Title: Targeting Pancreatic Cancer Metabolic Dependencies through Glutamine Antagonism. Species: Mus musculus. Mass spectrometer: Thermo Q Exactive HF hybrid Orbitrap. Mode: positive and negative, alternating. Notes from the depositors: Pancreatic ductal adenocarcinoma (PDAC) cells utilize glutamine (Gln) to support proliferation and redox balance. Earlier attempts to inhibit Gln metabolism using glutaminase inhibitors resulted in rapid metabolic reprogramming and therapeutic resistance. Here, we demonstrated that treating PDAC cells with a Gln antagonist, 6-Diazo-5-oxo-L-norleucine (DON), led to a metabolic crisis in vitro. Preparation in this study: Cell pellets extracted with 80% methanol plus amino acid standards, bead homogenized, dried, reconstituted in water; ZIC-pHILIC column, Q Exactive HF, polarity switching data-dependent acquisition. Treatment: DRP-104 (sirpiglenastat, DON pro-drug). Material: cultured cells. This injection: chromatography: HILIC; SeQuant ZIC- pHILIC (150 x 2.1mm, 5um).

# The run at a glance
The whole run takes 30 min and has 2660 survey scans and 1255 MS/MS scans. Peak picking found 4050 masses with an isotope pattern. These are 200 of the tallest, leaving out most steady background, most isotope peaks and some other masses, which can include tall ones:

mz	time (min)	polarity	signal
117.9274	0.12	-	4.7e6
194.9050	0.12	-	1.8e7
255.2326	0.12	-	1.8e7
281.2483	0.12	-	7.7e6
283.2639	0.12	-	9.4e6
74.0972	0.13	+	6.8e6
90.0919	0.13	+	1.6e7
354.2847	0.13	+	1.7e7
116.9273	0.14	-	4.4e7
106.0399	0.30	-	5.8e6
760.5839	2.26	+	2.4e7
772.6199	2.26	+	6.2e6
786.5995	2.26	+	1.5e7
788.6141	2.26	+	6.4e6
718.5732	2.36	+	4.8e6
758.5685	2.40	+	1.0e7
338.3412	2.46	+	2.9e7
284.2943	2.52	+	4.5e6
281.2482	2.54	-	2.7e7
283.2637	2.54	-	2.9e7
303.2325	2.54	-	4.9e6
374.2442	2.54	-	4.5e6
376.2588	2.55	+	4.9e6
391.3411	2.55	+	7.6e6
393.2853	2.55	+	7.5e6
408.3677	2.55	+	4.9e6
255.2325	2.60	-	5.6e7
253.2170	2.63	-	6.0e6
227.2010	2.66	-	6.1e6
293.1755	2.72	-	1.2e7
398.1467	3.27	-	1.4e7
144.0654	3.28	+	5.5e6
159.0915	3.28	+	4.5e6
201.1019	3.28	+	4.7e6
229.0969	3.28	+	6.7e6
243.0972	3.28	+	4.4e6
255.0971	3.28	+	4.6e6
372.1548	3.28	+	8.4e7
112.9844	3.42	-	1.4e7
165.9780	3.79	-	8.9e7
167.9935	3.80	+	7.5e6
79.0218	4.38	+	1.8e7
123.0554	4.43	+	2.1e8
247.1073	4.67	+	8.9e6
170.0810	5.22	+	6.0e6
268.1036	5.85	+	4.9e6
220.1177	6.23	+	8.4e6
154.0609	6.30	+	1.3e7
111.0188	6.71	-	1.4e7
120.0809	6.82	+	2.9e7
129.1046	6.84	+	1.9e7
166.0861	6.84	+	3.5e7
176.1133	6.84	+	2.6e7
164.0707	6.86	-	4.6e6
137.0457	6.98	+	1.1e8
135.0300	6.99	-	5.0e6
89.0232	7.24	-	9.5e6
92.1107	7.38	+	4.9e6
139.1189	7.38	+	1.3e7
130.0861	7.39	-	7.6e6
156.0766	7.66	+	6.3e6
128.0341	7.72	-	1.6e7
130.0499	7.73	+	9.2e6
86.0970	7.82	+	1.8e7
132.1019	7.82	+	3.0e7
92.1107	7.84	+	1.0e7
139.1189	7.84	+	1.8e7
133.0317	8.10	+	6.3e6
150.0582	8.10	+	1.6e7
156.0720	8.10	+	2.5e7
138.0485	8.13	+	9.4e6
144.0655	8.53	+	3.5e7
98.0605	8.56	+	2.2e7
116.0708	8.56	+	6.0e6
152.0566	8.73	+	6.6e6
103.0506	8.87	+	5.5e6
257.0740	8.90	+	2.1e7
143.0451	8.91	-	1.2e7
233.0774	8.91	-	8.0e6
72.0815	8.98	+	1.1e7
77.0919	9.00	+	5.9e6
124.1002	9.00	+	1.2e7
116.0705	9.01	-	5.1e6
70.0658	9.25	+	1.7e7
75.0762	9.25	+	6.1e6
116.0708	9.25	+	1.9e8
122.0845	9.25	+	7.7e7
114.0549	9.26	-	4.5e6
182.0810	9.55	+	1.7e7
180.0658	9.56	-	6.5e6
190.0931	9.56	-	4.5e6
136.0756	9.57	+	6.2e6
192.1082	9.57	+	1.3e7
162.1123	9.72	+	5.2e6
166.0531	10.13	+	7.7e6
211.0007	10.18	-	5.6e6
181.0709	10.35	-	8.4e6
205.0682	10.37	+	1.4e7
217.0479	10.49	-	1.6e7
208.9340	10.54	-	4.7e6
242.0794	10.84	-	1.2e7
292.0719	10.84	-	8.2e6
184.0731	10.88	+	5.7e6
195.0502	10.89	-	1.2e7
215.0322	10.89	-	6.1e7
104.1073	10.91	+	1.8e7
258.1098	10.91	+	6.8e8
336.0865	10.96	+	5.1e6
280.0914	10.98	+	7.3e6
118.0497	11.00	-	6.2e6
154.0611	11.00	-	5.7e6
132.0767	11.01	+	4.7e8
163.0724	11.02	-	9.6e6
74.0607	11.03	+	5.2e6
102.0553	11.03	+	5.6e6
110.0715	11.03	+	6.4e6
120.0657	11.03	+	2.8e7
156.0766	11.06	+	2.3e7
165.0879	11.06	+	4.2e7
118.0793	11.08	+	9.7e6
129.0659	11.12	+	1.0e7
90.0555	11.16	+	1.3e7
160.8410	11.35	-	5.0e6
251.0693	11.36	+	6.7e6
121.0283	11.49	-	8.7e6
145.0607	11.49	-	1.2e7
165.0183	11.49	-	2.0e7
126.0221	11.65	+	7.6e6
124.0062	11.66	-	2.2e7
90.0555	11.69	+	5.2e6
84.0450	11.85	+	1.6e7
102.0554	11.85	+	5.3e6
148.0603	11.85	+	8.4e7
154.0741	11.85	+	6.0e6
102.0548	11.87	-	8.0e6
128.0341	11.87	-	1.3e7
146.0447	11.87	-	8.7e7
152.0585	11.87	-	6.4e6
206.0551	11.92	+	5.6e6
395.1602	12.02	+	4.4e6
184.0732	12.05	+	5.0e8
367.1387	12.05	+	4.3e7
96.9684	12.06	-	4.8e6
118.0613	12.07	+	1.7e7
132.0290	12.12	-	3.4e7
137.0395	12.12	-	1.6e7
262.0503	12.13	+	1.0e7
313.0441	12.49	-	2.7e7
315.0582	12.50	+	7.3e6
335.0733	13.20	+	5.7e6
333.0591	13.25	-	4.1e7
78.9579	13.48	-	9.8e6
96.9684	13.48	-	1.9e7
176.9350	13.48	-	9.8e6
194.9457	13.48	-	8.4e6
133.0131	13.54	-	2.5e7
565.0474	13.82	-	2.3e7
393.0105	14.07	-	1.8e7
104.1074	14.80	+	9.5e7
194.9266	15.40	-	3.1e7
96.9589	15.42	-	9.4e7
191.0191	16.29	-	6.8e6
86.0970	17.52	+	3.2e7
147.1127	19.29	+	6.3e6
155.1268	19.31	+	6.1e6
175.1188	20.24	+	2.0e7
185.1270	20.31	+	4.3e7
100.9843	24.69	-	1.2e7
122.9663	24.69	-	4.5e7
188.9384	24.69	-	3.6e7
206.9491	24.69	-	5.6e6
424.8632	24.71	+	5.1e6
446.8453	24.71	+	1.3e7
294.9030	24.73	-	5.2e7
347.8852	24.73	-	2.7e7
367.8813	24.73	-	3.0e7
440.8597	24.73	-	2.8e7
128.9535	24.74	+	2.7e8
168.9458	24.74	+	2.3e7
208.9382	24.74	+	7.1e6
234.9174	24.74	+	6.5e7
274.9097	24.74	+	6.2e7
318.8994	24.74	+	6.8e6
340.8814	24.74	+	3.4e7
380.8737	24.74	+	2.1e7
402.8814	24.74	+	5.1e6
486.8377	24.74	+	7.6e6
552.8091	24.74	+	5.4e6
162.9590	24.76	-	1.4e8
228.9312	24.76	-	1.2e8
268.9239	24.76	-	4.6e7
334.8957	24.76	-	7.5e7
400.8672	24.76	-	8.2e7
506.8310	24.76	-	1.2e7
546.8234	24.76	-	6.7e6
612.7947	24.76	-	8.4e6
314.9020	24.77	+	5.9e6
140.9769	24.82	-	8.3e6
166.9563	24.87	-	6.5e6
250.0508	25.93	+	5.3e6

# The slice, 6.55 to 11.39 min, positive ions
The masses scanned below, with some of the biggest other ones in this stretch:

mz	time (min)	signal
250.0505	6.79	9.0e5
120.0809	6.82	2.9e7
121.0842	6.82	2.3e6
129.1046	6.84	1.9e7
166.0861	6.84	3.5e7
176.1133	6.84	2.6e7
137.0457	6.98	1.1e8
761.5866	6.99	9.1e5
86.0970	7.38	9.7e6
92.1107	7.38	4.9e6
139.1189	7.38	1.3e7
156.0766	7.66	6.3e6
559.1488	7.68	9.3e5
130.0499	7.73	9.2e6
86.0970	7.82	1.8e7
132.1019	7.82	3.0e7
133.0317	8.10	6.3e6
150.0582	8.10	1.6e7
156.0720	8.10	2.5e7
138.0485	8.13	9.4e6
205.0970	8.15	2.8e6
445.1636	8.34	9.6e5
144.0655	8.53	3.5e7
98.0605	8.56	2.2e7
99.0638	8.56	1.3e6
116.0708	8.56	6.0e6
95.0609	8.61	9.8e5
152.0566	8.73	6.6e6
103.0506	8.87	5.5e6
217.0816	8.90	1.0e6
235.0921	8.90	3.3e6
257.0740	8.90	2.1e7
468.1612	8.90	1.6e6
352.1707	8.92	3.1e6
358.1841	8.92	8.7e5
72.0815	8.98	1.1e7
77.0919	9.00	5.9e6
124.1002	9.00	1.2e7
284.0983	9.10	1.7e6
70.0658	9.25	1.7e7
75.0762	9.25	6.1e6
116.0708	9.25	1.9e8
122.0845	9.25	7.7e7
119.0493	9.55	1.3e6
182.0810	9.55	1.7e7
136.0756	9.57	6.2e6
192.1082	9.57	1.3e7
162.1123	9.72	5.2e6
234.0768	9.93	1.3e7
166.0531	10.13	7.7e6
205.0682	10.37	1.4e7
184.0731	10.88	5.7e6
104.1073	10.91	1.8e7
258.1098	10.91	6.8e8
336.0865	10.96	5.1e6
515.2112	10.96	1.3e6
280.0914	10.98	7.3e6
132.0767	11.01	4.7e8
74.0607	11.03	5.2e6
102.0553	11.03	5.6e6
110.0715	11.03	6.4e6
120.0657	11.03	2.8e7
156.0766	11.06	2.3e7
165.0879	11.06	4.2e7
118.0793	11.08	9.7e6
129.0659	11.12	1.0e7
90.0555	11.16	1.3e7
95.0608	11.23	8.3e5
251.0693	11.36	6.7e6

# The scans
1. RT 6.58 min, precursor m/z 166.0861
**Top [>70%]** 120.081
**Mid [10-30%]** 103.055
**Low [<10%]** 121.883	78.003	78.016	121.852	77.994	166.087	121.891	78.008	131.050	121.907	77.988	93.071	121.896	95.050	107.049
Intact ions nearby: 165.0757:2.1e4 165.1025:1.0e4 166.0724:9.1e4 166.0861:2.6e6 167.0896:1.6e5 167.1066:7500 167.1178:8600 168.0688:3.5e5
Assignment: [M+H]+ of C9H11NO2: Phenylalanine, NC(Cc1ccccc1)C(=O)O. Likely class: Carboxylic acids and derivatives.
Chance of each structure for C9H11NO2 [M+H]+: Phenylalanine, NC(Cc1ccccc1)C(=O)O, p=0.92; not listed, p=0.08
Peaks: 166.087 C9H12NO2+ precursor; 120.081 C8H10N+ phenylalanine immonium; 103.055 C8H7+ (CH5NO2 lost)

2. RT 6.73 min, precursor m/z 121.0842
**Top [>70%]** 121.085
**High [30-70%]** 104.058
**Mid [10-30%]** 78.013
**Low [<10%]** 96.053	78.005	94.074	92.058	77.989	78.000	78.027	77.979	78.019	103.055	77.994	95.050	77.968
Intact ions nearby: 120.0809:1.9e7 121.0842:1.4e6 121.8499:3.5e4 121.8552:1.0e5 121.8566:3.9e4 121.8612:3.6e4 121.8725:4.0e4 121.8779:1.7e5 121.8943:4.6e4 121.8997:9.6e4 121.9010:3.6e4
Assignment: Tentative composition C8H10N+. The selected precursor is its M+1 isotope peak.

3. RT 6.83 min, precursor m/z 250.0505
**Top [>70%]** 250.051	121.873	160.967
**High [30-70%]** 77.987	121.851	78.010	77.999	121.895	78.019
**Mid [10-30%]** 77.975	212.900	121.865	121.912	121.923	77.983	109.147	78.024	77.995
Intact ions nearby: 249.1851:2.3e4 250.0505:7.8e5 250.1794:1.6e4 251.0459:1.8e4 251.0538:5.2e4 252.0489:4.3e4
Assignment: Likely inorganic or metal-containing ion.

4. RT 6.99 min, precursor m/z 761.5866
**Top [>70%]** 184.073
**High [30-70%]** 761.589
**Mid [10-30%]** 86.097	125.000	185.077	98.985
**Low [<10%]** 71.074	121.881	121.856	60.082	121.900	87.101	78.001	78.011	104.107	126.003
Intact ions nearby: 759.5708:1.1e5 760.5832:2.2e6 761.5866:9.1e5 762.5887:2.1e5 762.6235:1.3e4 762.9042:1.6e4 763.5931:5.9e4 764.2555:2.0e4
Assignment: Composition C42H83NO8P+; not identified further. The selected precursor is its M+1 isotope peak.

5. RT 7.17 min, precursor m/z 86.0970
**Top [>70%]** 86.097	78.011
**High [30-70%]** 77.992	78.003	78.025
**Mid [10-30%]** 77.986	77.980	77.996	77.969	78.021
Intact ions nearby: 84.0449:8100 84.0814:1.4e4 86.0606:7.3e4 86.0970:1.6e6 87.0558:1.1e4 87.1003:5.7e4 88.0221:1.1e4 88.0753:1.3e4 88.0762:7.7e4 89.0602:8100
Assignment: Tentative composition C5H12N+. Some main peaks are unassigned, so the spectrum may be mixed.

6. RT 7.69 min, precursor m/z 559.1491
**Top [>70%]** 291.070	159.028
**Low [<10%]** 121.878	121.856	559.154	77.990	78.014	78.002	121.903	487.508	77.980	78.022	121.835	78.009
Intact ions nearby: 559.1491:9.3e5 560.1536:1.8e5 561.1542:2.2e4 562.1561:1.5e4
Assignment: Composition C20H24N8NaO10+; not identified further. Another ion of the same compound would help confirm this.

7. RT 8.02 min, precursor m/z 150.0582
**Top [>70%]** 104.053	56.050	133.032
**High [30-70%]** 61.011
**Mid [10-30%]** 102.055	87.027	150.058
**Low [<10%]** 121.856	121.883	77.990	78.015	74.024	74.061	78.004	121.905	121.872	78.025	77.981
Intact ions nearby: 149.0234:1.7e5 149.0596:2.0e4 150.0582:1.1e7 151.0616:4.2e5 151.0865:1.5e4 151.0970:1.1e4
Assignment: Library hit: Methionine; C5H11NO2S; [M+H]+; CSCCC(N)C(=O)O. Class: Organic acids and derivatives > Carboxylic acids and derivatives.
Peaks: 150.058 C5H12NO2S+ precursor; 133.032 C5H9O2S+ (NH3 lost); 104.053 C4H10NS+ (CH2O2 lost); 102.055 C4H8NO2+ (CH4S lost); 87.027 C4H7S+ (CH5NO2 lost); 74.061 C3H8NO+ (C2H4OS lost); 74.024 C2H4NO2+ (C3H8S lost); 61.011 C2H5S+ (C3H7NO2 lost); 56.050 C3H6N+ (C2H6O2S lost)

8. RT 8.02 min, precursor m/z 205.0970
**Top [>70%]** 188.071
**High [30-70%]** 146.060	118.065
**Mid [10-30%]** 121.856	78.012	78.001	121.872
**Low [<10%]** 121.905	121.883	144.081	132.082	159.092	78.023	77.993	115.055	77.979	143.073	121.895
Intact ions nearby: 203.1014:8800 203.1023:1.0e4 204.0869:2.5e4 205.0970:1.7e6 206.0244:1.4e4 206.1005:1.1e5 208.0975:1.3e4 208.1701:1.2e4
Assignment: [M+H]+ of C11H12N2O2, probably Tryptophan, NC(Cc1c[nH]c2ccccc12)C(=O)O. Likely class: Indoles and derivatives.
Chance of each structure for C11H12N2O2 [M+H]+: Tryptophan, NC(Cc1c[nH]c2ccccc12)C(=O)O, p=0.86; not listed, p=0.14
Peaks: 188.071 C11H10NO2+ (NH3 lost); 159.092 C10H11N2+ tryptophan immonium; 146.060 C9H8NO+ (C2H5NO lost); 144.081 C10H10N+ (CH3NO2 lost); 132.082 C9H10N+ (piece *Cc1c[nH]c2ccccc12); 118.065 C8H8N+ (piece *c1c[nH]c2ccccc12); 115.055 C9H7+ (C2H6N2O2 lost)

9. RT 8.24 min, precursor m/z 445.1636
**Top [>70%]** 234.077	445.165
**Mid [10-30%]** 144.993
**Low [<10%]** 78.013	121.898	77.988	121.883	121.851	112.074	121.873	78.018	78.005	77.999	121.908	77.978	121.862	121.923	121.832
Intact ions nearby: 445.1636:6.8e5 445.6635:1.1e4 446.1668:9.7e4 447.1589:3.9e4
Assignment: Tentative composition C14H34N2NaO8S2+. Another ion of the same compound would help confirm this.

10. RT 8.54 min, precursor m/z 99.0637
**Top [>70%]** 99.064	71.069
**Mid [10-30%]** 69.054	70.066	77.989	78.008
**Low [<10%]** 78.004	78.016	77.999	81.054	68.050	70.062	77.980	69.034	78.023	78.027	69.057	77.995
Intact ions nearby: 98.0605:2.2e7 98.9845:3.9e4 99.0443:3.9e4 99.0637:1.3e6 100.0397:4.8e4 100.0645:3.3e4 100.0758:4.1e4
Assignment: Tentative composition C5H8NO+. The selected precursor is its M+1 isotope peak.

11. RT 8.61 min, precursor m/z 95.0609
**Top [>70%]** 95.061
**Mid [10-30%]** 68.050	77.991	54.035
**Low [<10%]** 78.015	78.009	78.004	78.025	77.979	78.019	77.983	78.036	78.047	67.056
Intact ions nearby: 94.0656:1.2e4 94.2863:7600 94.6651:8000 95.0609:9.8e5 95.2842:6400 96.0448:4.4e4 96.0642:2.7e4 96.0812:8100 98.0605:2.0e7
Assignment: Composition C5H7N2+; not identified further.

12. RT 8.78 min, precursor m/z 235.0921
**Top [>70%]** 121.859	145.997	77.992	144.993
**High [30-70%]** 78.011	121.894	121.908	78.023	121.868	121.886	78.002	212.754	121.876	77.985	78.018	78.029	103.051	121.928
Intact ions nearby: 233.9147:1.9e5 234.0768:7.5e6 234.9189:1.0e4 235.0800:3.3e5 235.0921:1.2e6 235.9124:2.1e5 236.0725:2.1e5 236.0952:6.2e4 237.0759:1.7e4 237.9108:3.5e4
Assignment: Mass differences fit C5H8O4 to 103.051.

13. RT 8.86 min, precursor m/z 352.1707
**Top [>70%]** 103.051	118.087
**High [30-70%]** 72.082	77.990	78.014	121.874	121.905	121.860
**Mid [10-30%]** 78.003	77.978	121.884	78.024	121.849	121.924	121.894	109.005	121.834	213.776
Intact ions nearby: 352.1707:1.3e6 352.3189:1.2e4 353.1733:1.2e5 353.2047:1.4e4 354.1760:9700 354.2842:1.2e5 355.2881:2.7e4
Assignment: No confident match or formula.

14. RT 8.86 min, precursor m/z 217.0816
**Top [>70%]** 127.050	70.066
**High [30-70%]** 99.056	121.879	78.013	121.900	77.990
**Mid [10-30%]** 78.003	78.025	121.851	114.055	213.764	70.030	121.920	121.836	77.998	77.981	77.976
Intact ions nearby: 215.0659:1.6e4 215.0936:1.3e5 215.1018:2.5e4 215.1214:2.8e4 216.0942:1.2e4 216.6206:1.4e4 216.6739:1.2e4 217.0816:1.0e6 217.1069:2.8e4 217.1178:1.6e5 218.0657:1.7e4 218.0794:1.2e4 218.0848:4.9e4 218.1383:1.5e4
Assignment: Candidate ion formulas, none certain: C8H13N2O5+, score 0.44.

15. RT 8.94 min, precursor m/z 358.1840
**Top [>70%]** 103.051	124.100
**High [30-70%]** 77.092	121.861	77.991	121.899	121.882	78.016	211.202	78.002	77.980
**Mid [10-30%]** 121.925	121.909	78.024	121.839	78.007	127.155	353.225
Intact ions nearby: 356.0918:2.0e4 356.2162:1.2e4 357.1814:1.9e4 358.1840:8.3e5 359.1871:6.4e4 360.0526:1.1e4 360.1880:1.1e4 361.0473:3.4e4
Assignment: No confident match or formula.

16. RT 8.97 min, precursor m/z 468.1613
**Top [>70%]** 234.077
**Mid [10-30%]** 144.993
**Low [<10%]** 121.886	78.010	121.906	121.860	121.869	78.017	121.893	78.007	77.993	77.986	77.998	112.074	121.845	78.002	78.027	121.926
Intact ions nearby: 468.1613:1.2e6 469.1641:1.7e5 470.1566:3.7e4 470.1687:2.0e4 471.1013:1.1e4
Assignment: No annotation.

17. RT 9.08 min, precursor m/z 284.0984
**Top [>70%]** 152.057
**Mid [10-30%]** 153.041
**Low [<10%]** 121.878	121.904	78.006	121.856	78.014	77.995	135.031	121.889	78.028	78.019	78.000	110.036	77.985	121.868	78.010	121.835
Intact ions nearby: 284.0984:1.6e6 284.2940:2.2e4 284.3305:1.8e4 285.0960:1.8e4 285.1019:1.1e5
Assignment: Ion C10H14N5O5+, likely [M+H]+ of C10H13N5O5; structure open. Likely class: Purine nucleosides.
Chance of each structure for C10H13N5O5 [M+H]+: Guanosine, Nc1nc2c(ncn2C2OC(CO)C(O)C2O)c(=O)[nH]1, p=0.41; not listed, p=0.59
Peaks: 153.041 C5H5N4O2+; 152.057 C5H6N5O+; 135.031 C5H3N4O+

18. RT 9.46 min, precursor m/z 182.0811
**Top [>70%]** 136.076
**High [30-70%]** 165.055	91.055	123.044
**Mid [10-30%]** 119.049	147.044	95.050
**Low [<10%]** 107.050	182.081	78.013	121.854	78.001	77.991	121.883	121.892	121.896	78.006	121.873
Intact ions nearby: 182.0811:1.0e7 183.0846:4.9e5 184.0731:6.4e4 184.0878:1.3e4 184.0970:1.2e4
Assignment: Tyrosine, C9H11NO3, [M+H]+, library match (level 2). SMILES NC(Cc1ccc(O)cc1)C(=O)O. Belongs to Organic acids and derivatives > Carboxylic acids and derivatives.
Peaks: 182.081 C9H12NO3+ precursor; 165.055 C9H9O3+ (NH3 lost); 147.044 C9H7O2+ (H2O + NH3 lost); 136.076 C8H10NO+ (CH2O2 lost); 123.044 C7H7O2+ (C2H5NO lost); 119.049 C8H7O+ (CH5NO2 lost); 107.050 C7H7O+ (C2H5NO2 lost); 95.050 C6H7O+ (C3H5NO2 lost); 91.055 C7H7+ (C2H5NO3 lost)

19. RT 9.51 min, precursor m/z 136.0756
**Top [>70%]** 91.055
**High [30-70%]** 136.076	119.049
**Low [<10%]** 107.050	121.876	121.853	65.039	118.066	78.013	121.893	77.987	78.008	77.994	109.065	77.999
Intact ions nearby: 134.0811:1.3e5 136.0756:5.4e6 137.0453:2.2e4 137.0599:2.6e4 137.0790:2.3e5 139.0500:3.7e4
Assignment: Appears at about the same time as scan 18, which has this ion among its fragments, so it may be a piece broken off in the ion source. Going by this scan only: Composition C8H10NO+; not identified further. May be an in-source fragment.
Peaks: 136.076 C8H10NO+ precursor; 119.049 C8H7O+ (NH3 lost); 107.050 C7H7O+ (CH3N lost); 91.055 C7H7+ (CH3NO lost); 65.039 C5H5+ (C3H5NO lost)

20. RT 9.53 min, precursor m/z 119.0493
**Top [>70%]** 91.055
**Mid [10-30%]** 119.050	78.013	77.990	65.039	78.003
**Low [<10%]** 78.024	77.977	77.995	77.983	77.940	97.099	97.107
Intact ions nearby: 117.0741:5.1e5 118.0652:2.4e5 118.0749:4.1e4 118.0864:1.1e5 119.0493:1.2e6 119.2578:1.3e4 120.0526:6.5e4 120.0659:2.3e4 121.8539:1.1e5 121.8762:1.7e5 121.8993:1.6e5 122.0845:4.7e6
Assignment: Comes out with scan 18, whose fragments include this mass, so it may be a piece formed before the scan. Going by this scan only: Tentative composition C8H7O+.
Peaks: 119.050 C8H7O+ precursor; 91.055 C7H7+ (CO lost); 65.039 C5H5+ (C3H2O lost)

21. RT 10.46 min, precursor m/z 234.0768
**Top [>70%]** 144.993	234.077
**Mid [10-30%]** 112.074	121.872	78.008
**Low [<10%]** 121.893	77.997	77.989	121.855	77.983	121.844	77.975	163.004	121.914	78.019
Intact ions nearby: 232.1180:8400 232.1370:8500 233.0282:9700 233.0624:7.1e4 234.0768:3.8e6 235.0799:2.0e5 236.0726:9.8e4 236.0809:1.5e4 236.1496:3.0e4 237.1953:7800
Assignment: Composition C7H17NNaO4S+; not identified further. Another ion of the same compound would help confirm this.
Peaks: 234.077 C7H17NNaO4S+ precursor; 163.004 C3H8NaO4S+ (C4H9N lost); 144.993 C3H6NaO3S+ (C4H11NO lost); 112.074 C4H11NNaO+

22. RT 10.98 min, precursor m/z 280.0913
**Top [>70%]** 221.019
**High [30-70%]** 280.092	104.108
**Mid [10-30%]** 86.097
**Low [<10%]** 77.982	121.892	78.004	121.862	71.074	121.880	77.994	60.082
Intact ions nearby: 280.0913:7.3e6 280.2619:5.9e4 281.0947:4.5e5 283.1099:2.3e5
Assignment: [M+Na]+ of C8H20NO6P: Glycero-3-phosphocholine, C[N+](C)(C)CCOP(=O)([O-])OCC(O)CO.

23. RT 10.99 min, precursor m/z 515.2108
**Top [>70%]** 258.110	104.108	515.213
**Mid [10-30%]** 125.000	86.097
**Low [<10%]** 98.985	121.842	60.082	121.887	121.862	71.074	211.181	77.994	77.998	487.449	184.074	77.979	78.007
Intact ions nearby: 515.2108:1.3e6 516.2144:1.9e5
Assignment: Comes out with scan 22, and the two masses fit one molecule, C8H20NO6P, as [M+Na]+ there and [2M+H]+ here. That would make the ion C16H41N2O12P2+.
Peaks: 515.213 C16H41N2O12P2+ precursor; 258.110 C12H18O6+•; 211.181 C12H23N2O+; 184.074 C5H15NO4P+; 125.000 C2H6O4P+; 104.108 C5H14NO+; 98.985 H4O4P+; 86.097 C5H12N+; 77.998 C4NO+; 60.082 C3H10N+

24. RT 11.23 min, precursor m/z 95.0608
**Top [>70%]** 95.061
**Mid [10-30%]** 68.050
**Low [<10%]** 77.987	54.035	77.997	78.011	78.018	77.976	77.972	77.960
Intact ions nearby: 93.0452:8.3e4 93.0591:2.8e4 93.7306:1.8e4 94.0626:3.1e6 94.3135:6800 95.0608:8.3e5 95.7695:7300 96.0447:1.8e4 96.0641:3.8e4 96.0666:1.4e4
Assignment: Composition C5H7N2+; not identified further.

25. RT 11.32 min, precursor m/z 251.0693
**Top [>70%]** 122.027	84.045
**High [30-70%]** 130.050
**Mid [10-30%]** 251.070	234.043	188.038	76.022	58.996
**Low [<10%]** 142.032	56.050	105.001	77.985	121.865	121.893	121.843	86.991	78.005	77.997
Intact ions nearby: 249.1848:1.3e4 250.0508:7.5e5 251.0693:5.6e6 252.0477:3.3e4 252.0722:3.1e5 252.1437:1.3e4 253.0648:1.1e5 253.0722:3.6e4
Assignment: [M+H]+ of gamma-Glutamylcysteine (C8H14N2O5S); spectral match. C(CC(=O)NC(CS)C(=O)O)C(N)C(=O)O Isomers are not excluded.
Peaks: 251.070 C8H15N2O5S+ precursor; 188.038 C7H10NO3S+ (CH5NO2 lost); 130.050 C5H8NO3+ (piece *C(=O)CCC(N)C(=O)O); 122.027 C3H8NO2S+; 105.001 C3H5O2S+; 86.991 C3H3OS+; 84.045 C4H6NO+; 76.022 C2H6NS+

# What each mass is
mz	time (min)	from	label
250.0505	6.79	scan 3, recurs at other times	probably an inorganic or metal-containing ion (perhaps background, or a peak's tail)
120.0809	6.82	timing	probably an in-source fragment of the molecule that gives 166.0861 (Phenylalanine)
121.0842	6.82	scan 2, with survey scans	probably an isotope peak of 120.0809
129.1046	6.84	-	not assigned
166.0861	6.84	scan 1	Phenylalanine, C9H11NO2 [M+H]+
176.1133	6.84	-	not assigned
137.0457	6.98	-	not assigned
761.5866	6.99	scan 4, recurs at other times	perhaps an isotope peak of C42H83NO8P+ (perhaps background, or a peak's tail)
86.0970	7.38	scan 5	tentatively C5H12N+ (the spectrum may be mixed)
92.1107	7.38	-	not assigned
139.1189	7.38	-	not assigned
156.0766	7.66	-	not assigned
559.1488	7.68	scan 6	probably C20H24N8NaO10+
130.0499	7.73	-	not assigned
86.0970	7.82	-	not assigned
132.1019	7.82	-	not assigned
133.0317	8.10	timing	probably [M+H-NH3]+ of the molecule that gives 150.0582 (putatively Methionine)
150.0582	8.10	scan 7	putatively Methionine, C5H11NO2S [M+H]+
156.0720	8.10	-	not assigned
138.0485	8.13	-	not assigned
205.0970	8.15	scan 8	likely Tryptophan, C11H12N2O2 [M+H]+
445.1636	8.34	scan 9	tentatively C14H34N2NaO8S2+
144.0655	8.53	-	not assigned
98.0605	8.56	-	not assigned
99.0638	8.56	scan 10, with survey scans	probably an isotope peak of 98.0605
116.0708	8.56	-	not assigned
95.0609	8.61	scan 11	probably C5H7N2+
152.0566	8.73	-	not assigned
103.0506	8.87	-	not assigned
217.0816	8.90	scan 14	not assigned
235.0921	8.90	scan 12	not assigned
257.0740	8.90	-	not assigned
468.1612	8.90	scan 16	not assigned
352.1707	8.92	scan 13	not assigned
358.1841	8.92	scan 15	not assigned
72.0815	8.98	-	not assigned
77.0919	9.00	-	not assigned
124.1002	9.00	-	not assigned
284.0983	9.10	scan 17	probably C10H13N5O5 [M+H]+
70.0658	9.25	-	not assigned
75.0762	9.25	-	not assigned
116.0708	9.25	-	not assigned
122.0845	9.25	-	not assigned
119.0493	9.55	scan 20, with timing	C8H7O+, probably an in-source fragment of the molecule that gives 182.0810 (putatively Tyrosine)
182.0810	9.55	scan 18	putatively Tyrosine, C9H11NO3 [M+H]+
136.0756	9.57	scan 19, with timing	C8H10NO+, probably an in-source fragment of the molecule that gives 182.0810 (putatively Tyrosine)
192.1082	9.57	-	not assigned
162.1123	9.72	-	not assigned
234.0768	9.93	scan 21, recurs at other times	probably C7H17NNaO4S+ (perhaps background, or a peak's tail)
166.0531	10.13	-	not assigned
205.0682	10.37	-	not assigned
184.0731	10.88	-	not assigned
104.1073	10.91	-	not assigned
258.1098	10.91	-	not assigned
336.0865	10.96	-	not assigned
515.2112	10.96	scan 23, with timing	probably [2M+H]+ of the molecule that gives 280.0914 (likely Glycero-3-phosphocholine)
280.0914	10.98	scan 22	likely Glycero-3-phosphocholine, C8H20NO6P [M+Na]+
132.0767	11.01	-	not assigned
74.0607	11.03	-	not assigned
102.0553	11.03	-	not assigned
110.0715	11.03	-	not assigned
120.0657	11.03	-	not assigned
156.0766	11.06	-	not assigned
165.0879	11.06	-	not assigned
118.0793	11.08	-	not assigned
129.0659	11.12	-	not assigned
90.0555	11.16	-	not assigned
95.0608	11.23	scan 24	probably C5H7N2+
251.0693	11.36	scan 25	putatively gamma-Glutamylcysteine, C8H14N2O5S [M+H]+

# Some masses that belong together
- At 6.84 min, 2 masses probably come from one molecule, Phenylalanine (C9H11NO2): 166.0861 [M+H]+ and 120.0809 fragment.
- At 8.10 min, 2 masses probably come from one molecule, putatively Methionine (C5H11NO2S): 150.0582 [M+H]+ and 133.0317 [M+H-NH3]+.
- At 9.55 min, 3 masses probably come from one molecule, putatively Tyrosine (C9H11NO3): 182.0810 [M+H]+, 119.0493 fragment and 136.0756 fragment.
- At 10.98 min, 2 masses probably come from one molecule, likely Glycero-3-phosphocholine (C8H20NO6P): 280.0914 [M+Na]+ and 515.2112 [2M+H]+.